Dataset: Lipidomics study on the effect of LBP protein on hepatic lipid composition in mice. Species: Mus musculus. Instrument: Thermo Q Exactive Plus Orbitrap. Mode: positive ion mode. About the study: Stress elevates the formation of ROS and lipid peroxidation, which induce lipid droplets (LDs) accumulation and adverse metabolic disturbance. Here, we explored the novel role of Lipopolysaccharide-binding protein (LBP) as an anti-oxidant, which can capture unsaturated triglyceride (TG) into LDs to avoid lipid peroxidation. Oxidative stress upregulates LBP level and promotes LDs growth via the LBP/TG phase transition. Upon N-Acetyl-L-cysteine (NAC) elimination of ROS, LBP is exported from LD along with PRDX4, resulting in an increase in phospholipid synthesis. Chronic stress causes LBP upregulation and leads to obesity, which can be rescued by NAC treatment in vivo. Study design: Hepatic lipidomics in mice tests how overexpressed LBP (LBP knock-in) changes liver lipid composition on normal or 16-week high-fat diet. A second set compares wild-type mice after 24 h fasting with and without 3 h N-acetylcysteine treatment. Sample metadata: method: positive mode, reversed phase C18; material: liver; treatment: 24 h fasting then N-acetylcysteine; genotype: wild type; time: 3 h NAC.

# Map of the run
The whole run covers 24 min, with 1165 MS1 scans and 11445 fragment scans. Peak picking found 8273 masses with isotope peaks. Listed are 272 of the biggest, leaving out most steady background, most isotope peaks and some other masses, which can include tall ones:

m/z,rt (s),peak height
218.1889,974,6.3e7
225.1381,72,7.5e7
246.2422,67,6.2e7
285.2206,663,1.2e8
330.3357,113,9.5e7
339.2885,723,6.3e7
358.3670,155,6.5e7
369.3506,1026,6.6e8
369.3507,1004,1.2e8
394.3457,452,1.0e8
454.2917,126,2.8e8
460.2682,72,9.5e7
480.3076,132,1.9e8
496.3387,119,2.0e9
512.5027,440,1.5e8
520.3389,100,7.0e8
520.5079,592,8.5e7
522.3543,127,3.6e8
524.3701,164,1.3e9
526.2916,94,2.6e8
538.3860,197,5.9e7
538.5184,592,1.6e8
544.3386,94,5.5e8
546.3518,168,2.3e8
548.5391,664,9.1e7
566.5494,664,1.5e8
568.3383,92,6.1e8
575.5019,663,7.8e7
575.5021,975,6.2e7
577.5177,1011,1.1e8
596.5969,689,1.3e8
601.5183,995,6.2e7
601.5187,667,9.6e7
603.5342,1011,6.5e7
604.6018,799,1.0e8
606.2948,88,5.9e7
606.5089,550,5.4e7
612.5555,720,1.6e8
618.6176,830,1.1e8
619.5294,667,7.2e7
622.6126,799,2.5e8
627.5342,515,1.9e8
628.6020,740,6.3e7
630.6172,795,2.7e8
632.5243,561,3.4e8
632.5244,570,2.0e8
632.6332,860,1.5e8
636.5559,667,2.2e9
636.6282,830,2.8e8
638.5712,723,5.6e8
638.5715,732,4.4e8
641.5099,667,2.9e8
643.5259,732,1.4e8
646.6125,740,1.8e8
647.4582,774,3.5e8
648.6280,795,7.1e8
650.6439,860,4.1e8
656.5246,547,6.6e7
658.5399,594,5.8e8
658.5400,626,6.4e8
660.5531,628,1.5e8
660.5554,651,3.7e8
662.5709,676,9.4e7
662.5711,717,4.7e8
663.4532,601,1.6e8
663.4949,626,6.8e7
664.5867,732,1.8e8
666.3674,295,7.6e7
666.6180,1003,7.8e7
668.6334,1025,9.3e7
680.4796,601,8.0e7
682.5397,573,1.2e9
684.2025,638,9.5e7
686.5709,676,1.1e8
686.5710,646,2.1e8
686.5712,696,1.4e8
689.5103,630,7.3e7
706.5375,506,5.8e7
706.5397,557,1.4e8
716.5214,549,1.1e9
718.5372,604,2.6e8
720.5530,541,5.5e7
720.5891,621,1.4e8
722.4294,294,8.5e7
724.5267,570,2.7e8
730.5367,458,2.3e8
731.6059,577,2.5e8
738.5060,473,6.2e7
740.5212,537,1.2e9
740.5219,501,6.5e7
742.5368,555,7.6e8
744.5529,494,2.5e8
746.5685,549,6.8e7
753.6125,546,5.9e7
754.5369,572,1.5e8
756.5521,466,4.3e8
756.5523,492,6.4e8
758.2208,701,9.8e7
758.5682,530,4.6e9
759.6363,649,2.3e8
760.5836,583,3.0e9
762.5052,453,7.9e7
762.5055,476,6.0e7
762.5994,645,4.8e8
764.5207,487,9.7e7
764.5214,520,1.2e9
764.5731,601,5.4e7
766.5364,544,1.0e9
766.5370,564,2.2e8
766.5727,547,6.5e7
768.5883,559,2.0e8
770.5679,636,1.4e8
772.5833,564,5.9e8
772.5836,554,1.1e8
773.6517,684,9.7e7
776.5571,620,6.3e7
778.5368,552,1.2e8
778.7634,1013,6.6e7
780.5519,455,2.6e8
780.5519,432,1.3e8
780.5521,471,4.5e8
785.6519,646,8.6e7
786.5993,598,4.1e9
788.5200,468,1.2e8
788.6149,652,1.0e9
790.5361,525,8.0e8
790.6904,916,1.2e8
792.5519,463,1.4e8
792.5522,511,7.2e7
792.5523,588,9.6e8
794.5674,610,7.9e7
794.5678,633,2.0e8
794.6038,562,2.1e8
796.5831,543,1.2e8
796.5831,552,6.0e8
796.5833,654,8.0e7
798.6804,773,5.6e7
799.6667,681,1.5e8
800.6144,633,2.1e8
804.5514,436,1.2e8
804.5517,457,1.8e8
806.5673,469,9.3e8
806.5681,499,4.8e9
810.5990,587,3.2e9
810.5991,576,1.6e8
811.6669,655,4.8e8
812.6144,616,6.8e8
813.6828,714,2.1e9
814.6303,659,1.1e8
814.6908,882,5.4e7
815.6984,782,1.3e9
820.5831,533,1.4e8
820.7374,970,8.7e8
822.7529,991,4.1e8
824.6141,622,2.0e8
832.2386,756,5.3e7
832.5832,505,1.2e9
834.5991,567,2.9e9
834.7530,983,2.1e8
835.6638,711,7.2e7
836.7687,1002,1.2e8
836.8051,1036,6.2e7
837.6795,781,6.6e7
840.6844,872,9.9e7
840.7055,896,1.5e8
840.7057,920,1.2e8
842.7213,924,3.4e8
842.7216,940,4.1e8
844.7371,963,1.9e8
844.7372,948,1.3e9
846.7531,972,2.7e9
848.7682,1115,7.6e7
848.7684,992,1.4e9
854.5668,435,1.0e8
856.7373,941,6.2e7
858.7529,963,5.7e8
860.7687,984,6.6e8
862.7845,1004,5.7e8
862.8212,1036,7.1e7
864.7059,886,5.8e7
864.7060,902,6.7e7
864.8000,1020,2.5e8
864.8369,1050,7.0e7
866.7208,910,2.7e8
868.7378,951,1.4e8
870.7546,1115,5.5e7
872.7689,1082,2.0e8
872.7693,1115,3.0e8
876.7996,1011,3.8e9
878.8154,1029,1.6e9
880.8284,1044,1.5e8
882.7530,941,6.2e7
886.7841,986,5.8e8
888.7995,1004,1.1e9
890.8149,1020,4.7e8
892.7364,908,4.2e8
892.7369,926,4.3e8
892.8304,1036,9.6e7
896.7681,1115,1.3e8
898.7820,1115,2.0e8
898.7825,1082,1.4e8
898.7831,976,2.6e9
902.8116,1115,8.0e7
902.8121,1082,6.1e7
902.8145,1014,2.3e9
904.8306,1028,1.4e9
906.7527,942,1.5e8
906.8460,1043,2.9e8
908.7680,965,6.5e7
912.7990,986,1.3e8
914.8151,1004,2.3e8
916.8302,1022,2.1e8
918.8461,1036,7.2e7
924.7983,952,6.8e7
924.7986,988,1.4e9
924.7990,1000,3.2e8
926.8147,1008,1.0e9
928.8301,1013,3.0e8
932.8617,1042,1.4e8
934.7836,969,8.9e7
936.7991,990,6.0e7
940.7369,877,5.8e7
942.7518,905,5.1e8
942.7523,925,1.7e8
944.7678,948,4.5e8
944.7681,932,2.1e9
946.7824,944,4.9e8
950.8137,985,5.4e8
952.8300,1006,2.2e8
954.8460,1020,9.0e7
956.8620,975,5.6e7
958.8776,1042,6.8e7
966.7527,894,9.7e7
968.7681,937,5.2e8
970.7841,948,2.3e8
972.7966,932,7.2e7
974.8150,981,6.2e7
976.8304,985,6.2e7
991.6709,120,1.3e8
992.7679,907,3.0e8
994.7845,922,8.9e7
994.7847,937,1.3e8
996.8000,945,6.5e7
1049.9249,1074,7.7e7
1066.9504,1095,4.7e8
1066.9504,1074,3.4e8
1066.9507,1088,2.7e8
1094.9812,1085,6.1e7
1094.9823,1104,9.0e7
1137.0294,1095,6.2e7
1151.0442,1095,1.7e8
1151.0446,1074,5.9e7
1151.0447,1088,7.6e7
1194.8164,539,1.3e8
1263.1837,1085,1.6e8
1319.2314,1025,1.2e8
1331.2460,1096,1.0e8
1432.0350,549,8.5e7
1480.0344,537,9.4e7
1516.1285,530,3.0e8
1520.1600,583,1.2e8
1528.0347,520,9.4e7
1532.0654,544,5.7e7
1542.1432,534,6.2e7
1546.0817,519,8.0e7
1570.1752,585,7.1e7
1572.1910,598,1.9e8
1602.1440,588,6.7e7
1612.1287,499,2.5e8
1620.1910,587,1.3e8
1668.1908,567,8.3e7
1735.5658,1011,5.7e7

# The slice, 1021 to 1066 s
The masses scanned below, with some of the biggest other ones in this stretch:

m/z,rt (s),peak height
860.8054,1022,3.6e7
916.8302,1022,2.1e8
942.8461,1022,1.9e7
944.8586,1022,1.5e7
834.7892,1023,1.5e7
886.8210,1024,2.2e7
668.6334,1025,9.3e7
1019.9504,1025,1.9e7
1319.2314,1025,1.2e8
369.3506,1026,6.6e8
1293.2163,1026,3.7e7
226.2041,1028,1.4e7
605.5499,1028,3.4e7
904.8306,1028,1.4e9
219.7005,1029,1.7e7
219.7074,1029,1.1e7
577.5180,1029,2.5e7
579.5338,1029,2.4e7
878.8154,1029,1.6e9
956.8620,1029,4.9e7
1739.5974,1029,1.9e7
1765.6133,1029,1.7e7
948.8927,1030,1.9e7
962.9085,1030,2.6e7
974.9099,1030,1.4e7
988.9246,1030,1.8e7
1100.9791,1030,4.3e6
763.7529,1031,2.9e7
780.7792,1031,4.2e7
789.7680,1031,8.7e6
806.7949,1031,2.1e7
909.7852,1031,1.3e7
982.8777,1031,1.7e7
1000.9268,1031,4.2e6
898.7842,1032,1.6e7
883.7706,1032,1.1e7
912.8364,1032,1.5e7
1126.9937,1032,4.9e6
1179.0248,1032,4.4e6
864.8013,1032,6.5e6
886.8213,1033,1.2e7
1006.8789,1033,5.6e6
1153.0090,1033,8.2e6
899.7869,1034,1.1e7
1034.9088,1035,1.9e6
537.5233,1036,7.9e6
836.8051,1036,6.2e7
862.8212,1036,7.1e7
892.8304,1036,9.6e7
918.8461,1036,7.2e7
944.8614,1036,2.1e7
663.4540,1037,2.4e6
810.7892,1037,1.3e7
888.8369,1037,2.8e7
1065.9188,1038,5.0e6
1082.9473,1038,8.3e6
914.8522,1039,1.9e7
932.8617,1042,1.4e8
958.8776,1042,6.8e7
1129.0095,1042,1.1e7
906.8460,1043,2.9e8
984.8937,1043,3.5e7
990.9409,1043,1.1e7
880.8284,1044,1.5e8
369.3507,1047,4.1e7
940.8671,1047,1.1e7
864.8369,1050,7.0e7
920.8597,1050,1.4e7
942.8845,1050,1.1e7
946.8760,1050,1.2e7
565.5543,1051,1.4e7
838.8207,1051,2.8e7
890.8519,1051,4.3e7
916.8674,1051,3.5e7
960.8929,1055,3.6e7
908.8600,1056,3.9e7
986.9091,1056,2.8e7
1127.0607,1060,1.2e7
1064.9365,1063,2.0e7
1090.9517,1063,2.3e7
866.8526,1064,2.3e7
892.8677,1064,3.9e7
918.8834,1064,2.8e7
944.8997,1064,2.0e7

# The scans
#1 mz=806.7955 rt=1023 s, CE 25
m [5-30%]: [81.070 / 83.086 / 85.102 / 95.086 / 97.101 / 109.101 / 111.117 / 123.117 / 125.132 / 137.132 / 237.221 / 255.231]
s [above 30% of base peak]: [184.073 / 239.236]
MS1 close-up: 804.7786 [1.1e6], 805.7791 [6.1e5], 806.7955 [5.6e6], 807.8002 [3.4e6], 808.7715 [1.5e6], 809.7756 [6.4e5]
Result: Small ions: 137.132 C10H17+, 125.132 C9H17+, 123.117 C9H15+, 111.117 C8H15+, 109.101 C8H13+, 97.101 C7H13+, 95.086 C7H11+, 85.102 C6H13+, 83.086 C6H11+, 81.070 C6H9+.

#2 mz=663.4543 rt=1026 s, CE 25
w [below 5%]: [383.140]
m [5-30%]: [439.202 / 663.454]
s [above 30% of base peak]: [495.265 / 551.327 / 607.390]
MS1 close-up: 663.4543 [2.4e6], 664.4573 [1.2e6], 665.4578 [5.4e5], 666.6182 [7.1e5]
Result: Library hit: Tris(2,4-di-tert-butylphenyl)phosphate; C42H63O4P; [M+H]+; c1cc(OP(=O)(Oc2ccc(C(C)(C)C)cc2C(C)(C)C)Oc2ccc(C(C)(C)C)cc2C(C)(C)C)c(C(C)(C)C)cc1C(C)(C)C.
Annotated peaks:
m/z 383.140 C22H24O4P+
m/z 439.202 C26H32O4P+
m/z 495.265 C30H40O4P+ (loss of C12H24)
m/z 551.327 C34H48O4P+ (loss of C8H16)
m/z 607.390 C38H56O4P+ (loss of C4H8)
m/z 663.454 C42H64O4P+ precursor

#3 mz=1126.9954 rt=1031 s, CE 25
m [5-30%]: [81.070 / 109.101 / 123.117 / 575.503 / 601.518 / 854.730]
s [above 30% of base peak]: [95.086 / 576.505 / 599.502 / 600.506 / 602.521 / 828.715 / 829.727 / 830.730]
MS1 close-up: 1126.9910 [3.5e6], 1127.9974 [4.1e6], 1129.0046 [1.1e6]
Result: Small ions: 123.117 C9H15+, 109.101 C8H13+, 95.086 C7H11+, 81.070 C6H9+.

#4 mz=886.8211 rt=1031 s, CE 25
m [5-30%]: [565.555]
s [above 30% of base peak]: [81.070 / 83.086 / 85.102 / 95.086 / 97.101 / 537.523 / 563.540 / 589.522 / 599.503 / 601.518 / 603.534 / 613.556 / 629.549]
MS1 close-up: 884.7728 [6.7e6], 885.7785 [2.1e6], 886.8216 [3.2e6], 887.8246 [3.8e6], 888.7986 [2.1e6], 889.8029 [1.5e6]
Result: Tentative composition C57H108NO5+. Estimated probability 0.76.
Annotated peaks:
m/z 81.070 C6H9+
m/z 83.086 C6H11+
m/z 85.102 C6H13+
m/z 95.086 C7H11+
m/z 97.101 C7H13+
m/z 563.540 C37H71O3+
m/z 565.555 C37H73O3+
m/z 589.522 C38H69O4+
m/z 601.518 C39H69O4+
m/z 603.534 C39H71O4+
m/z 613.556 C41H73O3+
m/z 629.549 C41H73O4+

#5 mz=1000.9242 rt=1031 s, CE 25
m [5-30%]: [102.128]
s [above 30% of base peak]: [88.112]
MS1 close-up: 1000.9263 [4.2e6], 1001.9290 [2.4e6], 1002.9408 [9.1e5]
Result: Tentative composition C64H122NO6+. A better scan would help confirm this. Estimated probability 0.82.

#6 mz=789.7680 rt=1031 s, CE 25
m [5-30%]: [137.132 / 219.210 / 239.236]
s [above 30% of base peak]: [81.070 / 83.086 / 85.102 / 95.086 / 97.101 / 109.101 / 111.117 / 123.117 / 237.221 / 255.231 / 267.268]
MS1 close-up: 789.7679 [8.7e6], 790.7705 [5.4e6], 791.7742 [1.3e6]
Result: Tentative composition C52H101O4+. Estimated probability 0.79.
Annotated peaks:
m/z 81.070 C6H9+
m/z 83.086 C6H11+
m/z 85.102 C6H13+
m/z 95.086 C7H11+
m/z 97.101 C7H13+
m/z 109.101 C8H13+
m/z 111.117 C8H15+
m/z 123.117 C9H15+
m/z 137.132 C10H17+
m/z 219.210 C16H27+
m/z 237.221 C16H29O+
m/z 239.236 C16H31O+
m/z 267.268 C18H35O+

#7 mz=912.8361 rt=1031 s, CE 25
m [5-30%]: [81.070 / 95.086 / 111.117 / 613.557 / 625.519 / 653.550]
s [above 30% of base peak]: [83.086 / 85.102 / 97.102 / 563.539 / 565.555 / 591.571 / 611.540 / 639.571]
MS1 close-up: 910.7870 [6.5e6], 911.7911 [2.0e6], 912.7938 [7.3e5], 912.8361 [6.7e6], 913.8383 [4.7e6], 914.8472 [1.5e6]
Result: Tentative composition C59H110NO5+.
Annotated peaks:
m/z 81.070 C6H9+
m/z 83.086 C6H11+
m/z 85.102 C6H13+
m/z 95.086 C7H11+
m/z 97.102 C7H13+
m/z 111.117 C8H15+
m/z 563.539 C37H71O3+
m/z 565.555 C37H73O3+
m/z 591.571 C39H75O3+
m/z 611.540 C41H71O3+
m/z 613.557 C41H73O3+
m/z 639.571 C43H75O3+

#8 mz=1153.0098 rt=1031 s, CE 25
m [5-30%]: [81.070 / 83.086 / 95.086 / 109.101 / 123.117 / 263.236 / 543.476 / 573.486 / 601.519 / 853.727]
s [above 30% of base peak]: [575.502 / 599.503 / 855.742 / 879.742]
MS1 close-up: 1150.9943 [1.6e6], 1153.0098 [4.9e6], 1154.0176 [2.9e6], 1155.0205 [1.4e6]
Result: Tentative composition C73H134NO8+. Estimated probability 0.67.
Annotated peaks:
m/z 81.070 C6H9+
m/z 83.086 C6H11+
m/z 95.086 C7H11+
m/z 109.101 C8H13+
m/z 123.117 C9H15+
m/z 263.236 C18H31O+
m/z 853.727 C55H97O6+
m/z 855.742 C55H99O6+
m/z 879.742 C57H99O6+

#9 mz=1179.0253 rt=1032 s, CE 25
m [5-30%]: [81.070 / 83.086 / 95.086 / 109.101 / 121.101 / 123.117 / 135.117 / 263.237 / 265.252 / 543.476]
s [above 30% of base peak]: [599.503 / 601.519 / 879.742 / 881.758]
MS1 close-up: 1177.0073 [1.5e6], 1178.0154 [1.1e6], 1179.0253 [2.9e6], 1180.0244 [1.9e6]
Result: Likely formula C75H132O8 ([M+NH4]+, ion C75H136NO8+). Estimated probability 0.81.
Annotated peaks:
m/z 81.070 C6H9+
m/z 83.086 C6H11+
m/z 95.086 C7H11+
m/z 109.101 C8H13+
m/z 121.101 C9H13+
m/z 123.117 C9H15+
m/z 135.117 C10H15+
m/z 263.237 C18H31O+
m/z 265.252 C18H33O+
m/z 879.742 C57H99O6+
m/z 881.758 C57H101O6+
Possible structures for C75H132O8 [M+NH4]+ (probability):
CCC=CCC=CCC=CCCCCCCCC(=O)OC(COC(=O)CCCCCCCC=CCC=CCCCCC)COC(=O)CCCCCC(CCCCCCCCCCC)OC(=O)CCCCCCCC=CCCCCCCCC (in silico), p=0.08
CCC=CCC=CCC=CCCCCCCCC(=O)OC(CCCCCCCCCCCCC)CCCC(=O)OCC(COC(=O)CCCCCCCC=CCCCCCCCC)OC(=O)CCCCCCCC=CCC=CCCCCC (in silico), p=0.04
CCCCCC=CCC=CCCCCCCCC(=O)OCC(COC(=O)CCCCCCCC=CCC(CCCCCC)OC(=O)CCCCCCCC=CCCCCCCCC)OC(=O)CCCCCCCC=CCC=CCCCCC (in silico), p=0.03
none of these, p=0.85

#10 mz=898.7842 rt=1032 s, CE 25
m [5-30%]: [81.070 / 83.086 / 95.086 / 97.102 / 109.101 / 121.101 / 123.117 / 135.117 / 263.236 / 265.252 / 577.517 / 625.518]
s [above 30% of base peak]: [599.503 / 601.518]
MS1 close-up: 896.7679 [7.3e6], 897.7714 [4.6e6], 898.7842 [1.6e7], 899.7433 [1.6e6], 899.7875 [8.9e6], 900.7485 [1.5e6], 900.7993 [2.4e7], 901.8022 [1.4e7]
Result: Lipid: TG 54:5 (C57H100O6, [M+NH4]+). Only the total of carbons and double bonds is known.
Annotated peaks:
m/z 81.070 C6H9+
m/z 83.086 C6H11+
m/z 95.086 C7H11+
m/z 97.102 C7H13+
m/z 109.101 C8H13+
m/z 121.101 C9H13+
m/z 123.117 C9H15+
m/z 135.117 C10H15+
m/z 599.503 C39H67O4+
m/z 601.518 C39H69O4+
m/z 625.518 C41H69O4+

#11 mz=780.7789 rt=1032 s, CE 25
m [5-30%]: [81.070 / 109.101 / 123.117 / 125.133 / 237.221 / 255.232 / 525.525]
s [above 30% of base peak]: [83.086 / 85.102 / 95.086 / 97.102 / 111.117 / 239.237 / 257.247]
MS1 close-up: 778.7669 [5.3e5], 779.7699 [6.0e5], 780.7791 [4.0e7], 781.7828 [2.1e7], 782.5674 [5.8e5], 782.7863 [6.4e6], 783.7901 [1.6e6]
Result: Likely formula C50H98O4 ([M+NH4]+, ion C50H102NO4+). Estimated probability 0.77.
Annotated peaks:
m/z 81.070 C6H9+
m/z 83.086 C6H11+
m/z 85.102 C6H13+
m/z 95.086 C7H11+
m/z 97.102 C7H13+
m/z 109.101 C8H13+
m/z 111.117 C8H15+
m/z 123.117 C9H15+
m/z 125.133 C9H17+
m/z 237.221 C16H29O+
m/z 239.237 C16H31O+
m/z 255.232 C16H31O2+
m/z 257.247 C16H33O2+
m/z 525.525 C34H69O3+
Possible structures for C50H98O4 [M+NH4]+ (probability):
18-hexadecanoyloxyoctadecyl hexadecanoate, CCCCCCCCCCCCCCCC(=O)OCCCCCCCCCCCCCCCCCCOC(=O)CCCCCCCCCCCCCCC, p=0.18
CCCCCCCCCCCCCCCCOC(=O)CCCCCCCCCCC(CCCCCC)OC(=O)CCCCCCCCCCCCCCC (in silico), p=0.03
none of these, p=0.79

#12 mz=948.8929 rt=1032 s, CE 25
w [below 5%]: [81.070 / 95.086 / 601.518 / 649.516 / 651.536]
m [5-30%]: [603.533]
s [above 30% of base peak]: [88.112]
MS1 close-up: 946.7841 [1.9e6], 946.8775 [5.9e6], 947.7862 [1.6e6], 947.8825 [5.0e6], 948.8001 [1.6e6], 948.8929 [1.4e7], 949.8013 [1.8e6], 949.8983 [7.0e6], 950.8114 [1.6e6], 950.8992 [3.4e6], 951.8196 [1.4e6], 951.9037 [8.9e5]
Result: Tentative composition C60H118NO6+. A better scan would help confirm this. Estimated probability 0.80.

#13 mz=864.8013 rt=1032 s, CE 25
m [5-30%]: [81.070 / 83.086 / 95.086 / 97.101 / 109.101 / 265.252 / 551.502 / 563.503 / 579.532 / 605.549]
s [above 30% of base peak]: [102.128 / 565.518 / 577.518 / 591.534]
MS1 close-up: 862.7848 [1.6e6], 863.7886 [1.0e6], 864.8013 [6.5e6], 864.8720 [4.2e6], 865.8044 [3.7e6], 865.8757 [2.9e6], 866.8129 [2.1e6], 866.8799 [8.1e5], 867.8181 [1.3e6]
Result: Ion formula C54H106NO6+; adduct and structure open. Estimated probability 1.00. Class: Glycerolipids.
Annotated peaks:
m/z 81.070 C6H9+
m/z 83.086 C6H11+
m/z 95.086 C7H11+
m/z 97.101 C7H13+
m/z 109.101 C8H13+
m/z 265.252 C18H33O+
m/z 551.502 C35H67O4+
m/z 563.503 C36H67O4+
m/z 565.518 C36H69O4+
m/z 577.518 C37H69O4+
m/z 591.534 C38H71O4+
m/z 605.549 C39H73O4+

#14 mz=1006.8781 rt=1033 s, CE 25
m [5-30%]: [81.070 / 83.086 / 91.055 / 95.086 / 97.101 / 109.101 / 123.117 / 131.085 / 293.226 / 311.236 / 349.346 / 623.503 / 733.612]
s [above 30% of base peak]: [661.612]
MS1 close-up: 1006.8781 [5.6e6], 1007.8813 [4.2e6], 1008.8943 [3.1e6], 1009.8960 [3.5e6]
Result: Tentative composition C65H116NO6+.
Annotated peaks:
m/z 81.070 C6H9+
m/z 83.086 C6H11+
m/z 91.055 C7H7+
m/z 95.086 C7H11+
m/z 97.101 C7H13+
m/z 109.101 C8H13+
m/z 123.117 C9H15+
m/z 131.085 C10H11+
m/z 293.226 C22H29+
m/z 349.346 C24H45O+
m/z 623.503 C41H67O4+
m/z 661.612 C43H81O4+
m/z 733.612 C49H81O4+

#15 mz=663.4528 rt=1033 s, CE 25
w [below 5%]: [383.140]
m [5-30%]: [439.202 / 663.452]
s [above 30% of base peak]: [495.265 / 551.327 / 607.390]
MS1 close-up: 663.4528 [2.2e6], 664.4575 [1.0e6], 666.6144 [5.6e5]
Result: Tris(2,4-di-tert-butylphenyl)phosphate, C42H63O4P, [M+H]+, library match (level 2). SMILES CC(C)(C)c1ccc(OP(=O)(Oc2ccc(C(C)(C)C)cc2C(C)(C)C)Oc2ccc(C(C)(C)C)cc2C(C)(C)C)c(C(C)(C)C)c1. Belongs to Organic phosphoric acids and derivatives.
Annotated peaks:
m/z 383.140 C22H24O4P+
m/z 439.202 C26H32O4P+
m/z 495.265 C30H40O4P+ (loss of C12H24)
m/z 551.327 C34H48O4P+ (loss of C8H16)
m/z 607.390 C38H56O4P+ (loss of C4H8)
m/z 663.452 C42H64O4P+ precursor

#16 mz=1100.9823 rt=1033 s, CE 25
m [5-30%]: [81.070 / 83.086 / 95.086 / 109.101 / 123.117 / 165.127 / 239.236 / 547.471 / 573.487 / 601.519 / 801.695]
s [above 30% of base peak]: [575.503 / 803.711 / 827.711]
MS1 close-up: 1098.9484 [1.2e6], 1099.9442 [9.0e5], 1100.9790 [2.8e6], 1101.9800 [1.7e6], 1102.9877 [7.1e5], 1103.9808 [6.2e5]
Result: Small ions: 123.117 C9H15+, 109.101 C8H13+, 95.086 C7H11+, 83.086 C6H11+, 81.070 C6H9+.

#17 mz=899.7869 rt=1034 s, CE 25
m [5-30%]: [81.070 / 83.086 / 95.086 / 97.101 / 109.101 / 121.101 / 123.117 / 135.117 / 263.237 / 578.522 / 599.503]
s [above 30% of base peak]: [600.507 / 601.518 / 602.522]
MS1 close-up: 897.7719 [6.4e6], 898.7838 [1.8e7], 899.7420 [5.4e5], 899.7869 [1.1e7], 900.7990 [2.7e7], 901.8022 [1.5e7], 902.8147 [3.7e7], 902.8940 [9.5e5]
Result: Ion formula C57H104NO6+; adduct and structure open. The selected precursor is its M+1 isotope peak.

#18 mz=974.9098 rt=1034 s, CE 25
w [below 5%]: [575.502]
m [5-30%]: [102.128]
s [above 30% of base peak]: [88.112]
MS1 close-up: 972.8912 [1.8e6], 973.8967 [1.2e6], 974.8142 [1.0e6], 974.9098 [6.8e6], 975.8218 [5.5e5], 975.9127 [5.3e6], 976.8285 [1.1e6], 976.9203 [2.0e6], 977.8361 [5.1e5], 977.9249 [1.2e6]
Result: Tentative composition C62H120NO6+. Estimated probability 0.86. Class: Glycerolipids.

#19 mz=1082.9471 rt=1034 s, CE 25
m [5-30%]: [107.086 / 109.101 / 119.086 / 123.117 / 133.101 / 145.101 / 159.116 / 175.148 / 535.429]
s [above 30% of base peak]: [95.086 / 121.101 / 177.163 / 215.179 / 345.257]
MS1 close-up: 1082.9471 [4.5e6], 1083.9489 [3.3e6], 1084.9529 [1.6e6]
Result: Small ions: 159.116 C12H15+, 145.101 C11H13+, 133.101 C10H13+, 123.117 C9H15+, 121.101 C9H13+, 119.086 C9H11+, 109.101 C8H13+, 107.086 C8H11+, 95.086 C7H11+.

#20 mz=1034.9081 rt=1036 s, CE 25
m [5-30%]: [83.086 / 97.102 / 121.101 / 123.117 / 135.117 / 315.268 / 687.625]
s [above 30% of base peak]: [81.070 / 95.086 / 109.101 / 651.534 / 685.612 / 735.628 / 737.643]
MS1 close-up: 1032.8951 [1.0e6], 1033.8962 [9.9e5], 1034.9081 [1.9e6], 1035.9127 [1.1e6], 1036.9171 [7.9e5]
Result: Ion formula C67H120NO6+; adduct and structure open. Estimated probability 0.96. Class: Glycerolipids.
Annotated peaks:
m/z 81.070 C6H9+
m/z 83.086 C6H11+
m/z 95.086 C7H11+
m/z 97.102 C7H13+
m/z 109.101 C8H13+
m/z 121.101 C9H13+
m/z 123.117 C9H15+
m/z 135.117 C10H15+
m/z 315.268 C22H35O+
m/z 651.534 C43H71O4+
m/z 685.612 C45H81O4+
m/z 735.628 C49H83O4+
m/z 737.643 C49H85O4+

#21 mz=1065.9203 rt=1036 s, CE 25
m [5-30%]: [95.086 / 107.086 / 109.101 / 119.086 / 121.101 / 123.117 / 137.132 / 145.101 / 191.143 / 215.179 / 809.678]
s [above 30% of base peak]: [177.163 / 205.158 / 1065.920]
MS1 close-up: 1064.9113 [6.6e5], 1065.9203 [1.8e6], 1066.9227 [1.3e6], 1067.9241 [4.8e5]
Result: Small ions: 145.101 C11H13+, 137.132 C10H17+, 123.117 C9H15+, 121.101 C9H13+, 119.086 C9H11+, 109.101 C8H13+, 107.086 C8H11+, 95.086 C7H11+.

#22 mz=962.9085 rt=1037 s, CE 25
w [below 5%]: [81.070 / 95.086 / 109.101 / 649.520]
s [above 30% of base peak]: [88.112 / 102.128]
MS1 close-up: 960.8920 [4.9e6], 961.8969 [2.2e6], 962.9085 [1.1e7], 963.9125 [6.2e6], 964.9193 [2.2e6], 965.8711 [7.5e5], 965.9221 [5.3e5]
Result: Tentative composition C61H120NO6+. Estimated probability 0.85.

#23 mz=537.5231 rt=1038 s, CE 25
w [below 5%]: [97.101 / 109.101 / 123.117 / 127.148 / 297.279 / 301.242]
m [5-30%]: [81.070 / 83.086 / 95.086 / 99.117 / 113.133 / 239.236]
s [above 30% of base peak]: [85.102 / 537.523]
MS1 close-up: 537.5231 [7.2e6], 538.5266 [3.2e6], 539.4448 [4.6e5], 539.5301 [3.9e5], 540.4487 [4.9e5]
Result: Ranked ion formulas (unconfirmed): C35H69O3+, score 0.87. The first would be C35H68O3 as [M+H]+. Under C35H69O3+: fragments: 239.236 C16H31O+, 127.148 C9H19+, 113.133 C8H17+, 99.117 C7H15+, 97.101 C7H13+, 95.086 C7H11+, 85.102 C6H13+, 83.086 C6H11+, 81.070 C6H9+.

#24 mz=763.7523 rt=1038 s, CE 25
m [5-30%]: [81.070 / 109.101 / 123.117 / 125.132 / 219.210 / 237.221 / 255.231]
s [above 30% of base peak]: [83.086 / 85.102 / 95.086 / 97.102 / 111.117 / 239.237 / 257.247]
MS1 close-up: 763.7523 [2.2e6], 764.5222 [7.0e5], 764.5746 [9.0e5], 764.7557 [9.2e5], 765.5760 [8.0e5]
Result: Comes out with scan 11, and together they fit one molecule, C50H98O4, as [M+NH4]+ there and [M+H]+ here. The ion is then C50H99O4+.
Annotated peaks:
m/z 81.070 C6H9+
m/z 83.086 C6H11+
m/z 85.102 C6H13+
m/z 95.086 C7H11+
m/z 97.102 C7H13+
m/z 109.101 C8H13+
m/z 111.117 C8H15+
m/z 123.117 C9H15+
m/z 125.132 C9H17+
m/z 219.210 C16H27+
m/z 237.221 C16H29O+
m/z 239.237 C16H31O+
m/z 255.231 C16H31O2+
m/z 257.247 C16H33O2+

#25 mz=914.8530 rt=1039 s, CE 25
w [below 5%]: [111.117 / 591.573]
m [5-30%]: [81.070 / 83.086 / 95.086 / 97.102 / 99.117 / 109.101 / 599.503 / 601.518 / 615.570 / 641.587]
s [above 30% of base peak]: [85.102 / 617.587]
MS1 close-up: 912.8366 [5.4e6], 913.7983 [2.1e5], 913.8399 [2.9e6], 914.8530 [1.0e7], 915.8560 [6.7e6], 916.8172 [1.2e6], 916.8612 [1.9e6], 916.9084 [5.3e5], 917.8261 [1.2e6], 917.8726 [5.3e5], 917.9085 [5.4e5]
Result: Tentative composition C59H112NO5+.
Annotated peaks:
m/z 81.070 C6H9+
m/z 83.086 C6H11+
m/z 85.102 C6H13+
m/z 95.086 C7H11+
m/z 97.102 C7H13+
m/z 99.117 C7H15+
m/z 109.101 C8H13+
m/z 111.117 C8H15+
m/z 591.573 C39H75O3+
m/z 601.518 C39H69O4+
m/z 615.570 C41H75O3+
m/z 617.587 C41H77O3+
m/z 641.587 C43H77O3+

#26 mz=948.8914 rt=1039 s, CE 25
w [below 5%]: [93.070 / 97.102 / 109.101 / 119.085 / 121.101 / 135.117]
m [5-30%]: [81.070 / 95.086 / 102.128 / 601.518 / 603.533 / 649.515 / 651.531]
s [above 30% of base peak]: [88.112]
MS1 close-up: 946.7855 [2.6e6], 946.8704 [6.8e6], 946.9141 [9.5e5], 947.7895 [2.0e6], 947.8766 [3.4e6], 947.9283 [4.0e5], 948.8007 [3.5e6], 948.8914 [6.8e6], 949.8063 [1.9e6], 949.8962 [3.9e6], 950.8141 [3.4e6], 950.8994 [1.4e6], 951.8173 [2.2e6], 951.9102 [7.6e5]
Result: Tentative composition C60H118NO6+. A better scan would help confirm this. Estimated probability 0.70.
Annotated peaks:
m/z 81.070 C6H9+
m/z 95.086 C7H11+

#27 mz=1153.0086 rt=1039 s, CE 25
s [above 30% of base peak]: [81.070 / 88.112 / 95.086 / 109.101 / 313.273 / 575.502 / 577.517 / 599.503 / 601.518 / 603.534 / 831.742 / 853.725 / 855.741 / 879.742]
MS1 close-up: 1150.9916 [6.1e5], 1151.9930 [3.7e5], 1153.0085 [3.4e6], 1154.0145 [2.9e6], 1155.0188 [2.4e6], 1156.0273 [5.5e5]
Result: Tentative composition C73H134NO8+. Estimated probability 0.67.
Annotated peaks:
m/z 81.070 C6H9+
m/z 95.086 C7H11+
m/z 109.101 C8H13+
m/z 313.273 C19H37O3+
m/z 831.742 C53H99O6+
m/z 879.742 C57H99O6+

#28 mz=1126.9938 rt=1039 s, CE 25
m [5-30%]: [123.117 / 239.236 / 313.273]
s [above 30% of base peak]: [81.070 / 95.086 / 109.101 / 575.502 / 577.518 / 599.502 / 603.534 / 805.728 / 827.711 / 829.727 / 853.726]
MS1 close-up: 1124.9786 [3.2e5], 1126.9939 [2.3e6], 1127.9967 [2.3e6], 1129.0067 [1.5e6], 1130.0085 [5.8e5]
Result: Small ions: 123.117 C9H15+, 109.101 C8H13+, 95.086 C7H11+, 81.070 C6H9+.

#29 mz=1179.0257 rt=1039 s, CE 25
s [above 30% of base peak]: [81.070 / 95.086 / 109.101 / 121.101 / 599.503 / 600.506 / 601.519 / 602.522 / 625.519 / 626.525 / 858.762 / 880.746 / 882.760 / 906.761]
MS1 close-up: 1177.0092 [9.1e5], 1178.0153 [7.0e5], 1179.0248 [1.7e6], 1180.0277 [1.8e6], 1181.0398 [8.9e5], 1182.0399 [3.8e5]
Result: Tentative composition C75H136NO8+. A better scan would help confirm this.

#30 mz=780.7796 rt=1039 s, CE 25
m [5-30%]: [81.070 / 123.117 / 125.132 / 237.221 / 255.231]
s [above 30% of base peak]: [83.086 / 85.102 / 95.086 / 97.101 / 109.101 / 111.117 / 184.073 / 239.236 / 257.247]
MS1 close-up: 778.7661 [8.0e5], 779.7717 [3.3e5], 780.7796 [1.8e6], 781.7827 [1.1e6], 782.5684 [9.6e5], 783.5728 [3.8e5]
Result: Small ions: 125.132 C9H17+, 123.117 C9H15+, 111.117 C8H15+, 109.101 C8H13+, 97.101 C7H13+, 95.086 C7H11+, 85.102 C6H13+, 83.086 C6H11+, 81.070 C6H9+.

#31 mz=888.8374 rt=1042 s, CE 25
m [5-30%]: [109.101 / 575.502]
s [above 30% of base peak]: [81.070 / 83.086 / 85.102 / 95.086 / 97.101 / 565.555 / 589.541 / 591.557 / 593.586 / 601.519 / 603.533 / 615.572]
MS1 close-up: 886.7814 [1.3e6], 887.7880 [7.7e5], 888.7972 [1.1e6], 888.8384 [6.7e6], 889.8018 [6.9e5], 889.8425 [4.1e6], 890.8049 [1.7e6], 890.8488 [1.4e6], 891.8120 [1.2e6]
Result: Ion formula C57H110NO5+; adduct and structure open. Estimated probability 0.96. Class: Glycerolipids. A better scan would help confirm this.
Annotated peaks:
m/z 81.070 C6H9+
m/z 83.086 C6H11+
m/z 85.102 C6H13+
m/z 95.086 C7H11+
m/z 97.101 C7H13+
m/z 109.101 C8H13+
m/z 565.555 C37H73O3+
m/z 575.502 C37H67O4+
m/z 593.586 C39H77O3+
m/z 603.533 C39H71O4+
m/z 615.572 C41H75O3+

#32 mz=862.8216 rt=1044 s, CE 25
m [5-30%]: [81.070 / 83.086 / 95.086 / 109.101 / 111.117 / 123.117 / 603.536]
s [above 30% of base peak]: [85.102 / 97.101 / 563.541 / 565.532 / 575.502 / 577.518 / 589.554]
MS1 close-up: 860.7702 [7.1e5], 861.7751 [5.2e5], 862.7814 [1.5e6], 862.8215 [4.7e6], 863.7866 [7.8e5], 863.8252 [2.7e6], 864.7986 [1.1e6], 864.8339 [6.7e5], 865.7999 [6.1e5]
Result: Ion formula C55H108NO5+; adduct and structure open. Estimated probability 1.00. Class: Glycerolipids.
Annotated peaks:
m/z 81.070 C6H9+
m/z 83.086 C6H11+
m/z 85.102 C6H13+
m/z 95.086 C7H11+
m/z 97.101 C7H13+
m/z 109.101 C8H13+
m/z 111.117 C8H15+
m/z 123.117 C9H15+
m/z 563.541 C37H71O3+
m/z 577.518 C37H69O4+

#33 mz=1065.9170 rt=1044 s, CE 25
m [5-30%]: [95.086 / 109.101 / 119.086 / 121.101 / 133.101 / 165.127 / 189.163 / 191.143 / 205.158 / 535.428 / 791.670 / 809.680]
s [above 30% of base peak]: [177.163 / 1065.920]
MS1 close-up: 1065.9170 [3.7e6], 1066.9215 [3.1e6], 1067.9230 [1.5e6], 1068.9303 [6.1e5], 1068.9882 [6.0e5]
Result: Small ions: 133.101 C10H13+, 121.101 C9H13+, 119.086 C9H11+, 109.101 C8H13+, 95.086 C7H11+.

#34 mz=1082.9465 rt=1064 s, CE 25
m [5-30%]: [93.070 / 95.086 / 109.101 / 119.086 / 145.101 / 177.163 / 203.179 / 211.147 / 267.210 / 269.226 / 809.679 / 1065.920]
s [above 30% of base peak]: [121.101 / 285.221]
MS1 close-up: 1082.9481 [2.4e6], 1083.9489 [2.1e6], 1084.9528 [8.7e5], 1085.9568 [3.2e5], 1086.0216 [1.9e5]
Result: Tentative composition C67H129KNO6+. Another ion of the same compound would help confirm this.

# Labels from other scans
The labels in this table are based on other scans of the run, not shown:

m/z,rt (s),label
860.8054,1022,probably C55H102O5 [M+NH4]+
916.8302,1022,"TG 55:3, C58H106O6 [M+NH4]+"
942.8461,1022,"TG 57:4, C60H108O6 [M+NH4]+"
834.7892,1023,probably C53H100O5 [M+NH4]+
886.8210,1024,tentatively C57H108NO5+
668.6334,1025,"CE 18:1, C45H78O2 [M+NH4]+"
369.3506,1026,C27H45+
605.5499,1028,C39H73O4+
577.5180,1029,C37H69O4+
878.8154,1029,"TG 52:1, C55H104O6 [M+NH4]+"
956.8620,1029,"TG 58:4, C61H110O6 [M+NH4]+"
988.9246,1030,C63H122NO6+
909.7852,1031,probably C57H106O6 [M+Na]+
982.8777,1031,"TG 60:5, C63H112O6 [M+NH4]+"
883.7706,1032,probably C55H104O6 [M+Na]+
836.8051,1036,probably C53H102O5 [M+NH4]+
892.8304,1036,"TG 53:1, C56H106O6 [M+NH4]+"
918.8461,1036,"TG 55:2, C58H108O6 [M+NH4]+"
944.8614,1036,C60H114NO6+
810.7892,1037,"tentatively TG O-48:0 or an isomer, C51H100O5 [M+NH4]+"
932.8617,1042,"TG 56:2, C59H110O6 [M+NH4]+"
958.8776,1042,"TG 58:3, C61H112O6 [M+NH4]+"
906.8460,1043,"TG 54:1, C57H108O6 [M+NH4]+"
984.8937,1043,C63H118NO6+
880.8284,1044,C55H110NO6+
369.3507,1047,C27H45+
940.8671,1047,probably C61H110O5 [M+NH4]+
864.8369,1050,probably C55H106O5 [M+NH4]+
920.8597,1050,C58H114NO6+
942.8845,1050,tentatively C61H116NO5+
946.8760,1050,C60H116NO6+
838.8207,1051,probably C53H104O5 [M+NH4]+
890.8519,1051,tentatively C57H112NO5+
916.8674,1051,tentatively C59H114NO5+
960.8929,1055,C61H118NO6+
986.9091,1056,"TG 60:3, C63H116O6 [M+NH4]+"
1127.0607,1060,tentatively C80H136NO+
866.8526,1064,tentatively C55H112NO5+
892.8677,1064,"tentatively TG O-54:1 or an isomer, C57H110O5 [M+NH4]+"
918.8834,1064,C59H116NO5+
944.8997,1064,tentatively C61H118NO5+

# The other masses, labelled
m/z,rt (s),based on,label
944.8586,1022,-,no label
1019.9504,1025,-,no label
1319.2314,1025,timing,probably [2M+NH4]+ of the molecule that gives 668.6334 (CE 18:1)
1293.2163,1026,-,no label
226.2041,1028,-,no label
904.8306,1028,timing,probably [M+NH4]+ of the molecule that gives 909.7852 (C57H106O6)
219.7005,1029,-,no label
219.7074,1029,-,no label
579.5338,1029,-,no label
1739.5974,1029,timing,probably [2M+NH4]+ of the molecule that gives 878.8154 (TG 52:1)
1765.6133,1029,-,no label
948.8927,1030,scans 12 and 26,tentatively C60H118NO6+
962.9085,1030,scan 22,tentatively C61H120NO6+
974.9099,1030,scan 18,tentatively C62H120NO6+
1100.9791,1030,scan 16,no label
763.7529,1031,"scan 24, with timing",probably [M+H]+ of the molecule that gives 780.7792 (C50H98O4)
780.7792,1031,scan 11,probably C50H98O4 [M+NH4]+
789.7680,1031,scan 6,tentatively C52H101O4+
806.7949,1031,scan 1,no label
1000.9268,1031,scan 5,tentatively C64H122NO6+
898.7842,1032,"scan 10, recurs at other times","TG 54:5, C57H100O6 [M+NH4]+ (perhaps background, or a peak's tail)"
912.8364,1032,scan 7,tentatively C59H110NO5+
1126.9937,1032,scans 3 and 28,no label
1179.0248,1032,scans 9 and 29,probably C75H132O8 [M+NH4]+
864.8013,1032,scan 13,C54H106NO6+
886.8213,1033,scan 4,tentatively C57H108NO5+
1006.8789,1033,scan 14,tentatively C65H116NO6+
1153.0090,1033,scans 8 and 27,tentatively C73H134NO8+
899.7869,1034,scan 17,perhaps an isotope peak of C57H104NO6+
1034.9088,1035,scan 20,C67H120NO6+
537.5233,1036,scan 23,no label
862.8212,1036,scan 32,C55H108NO5+
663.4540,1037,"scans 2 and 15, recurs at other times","putatively Tris(2,4-di-tert-butylphenyl)phosphate, C42H63O4P [M+H]+, usually a lab contaminant (perhaps background, or a peak's tail)"
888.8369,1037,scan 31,probably C57H110NO5+
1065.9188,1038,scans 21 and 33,no label
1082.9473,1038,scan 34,tentatively C67H129KNO6+
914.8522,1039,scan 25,tentatively C59H112NO5+
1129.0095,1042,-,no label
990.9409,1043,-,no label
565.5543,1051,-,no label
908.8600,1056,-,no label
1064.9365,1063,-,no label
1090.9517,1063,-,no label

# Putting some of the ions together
- At 1025 s, 2 masses probably come from one molecule, CE 18:1 (C45H78O2): 668.6334 [M+NH4]+ and 1319.2314 [2M+NH4]+.
- At 1029 s, 2 masses probably come from one molecule, TG 52:1 (C55H104O6): 878.8154 [M+NH4]+ and 1739.5974 [2M+NH4]+.
- At 1031 s, 2 masses probably come from one molecule, C50H98O4: 780.7792 [M+NH4]+ and 763.7529 [M+H]+.
- At 1031 s, 2 masses probably come from one molecule, C57H106O6: 909.7852 [M+Na]+ and 904.8306 [M+NH4]+.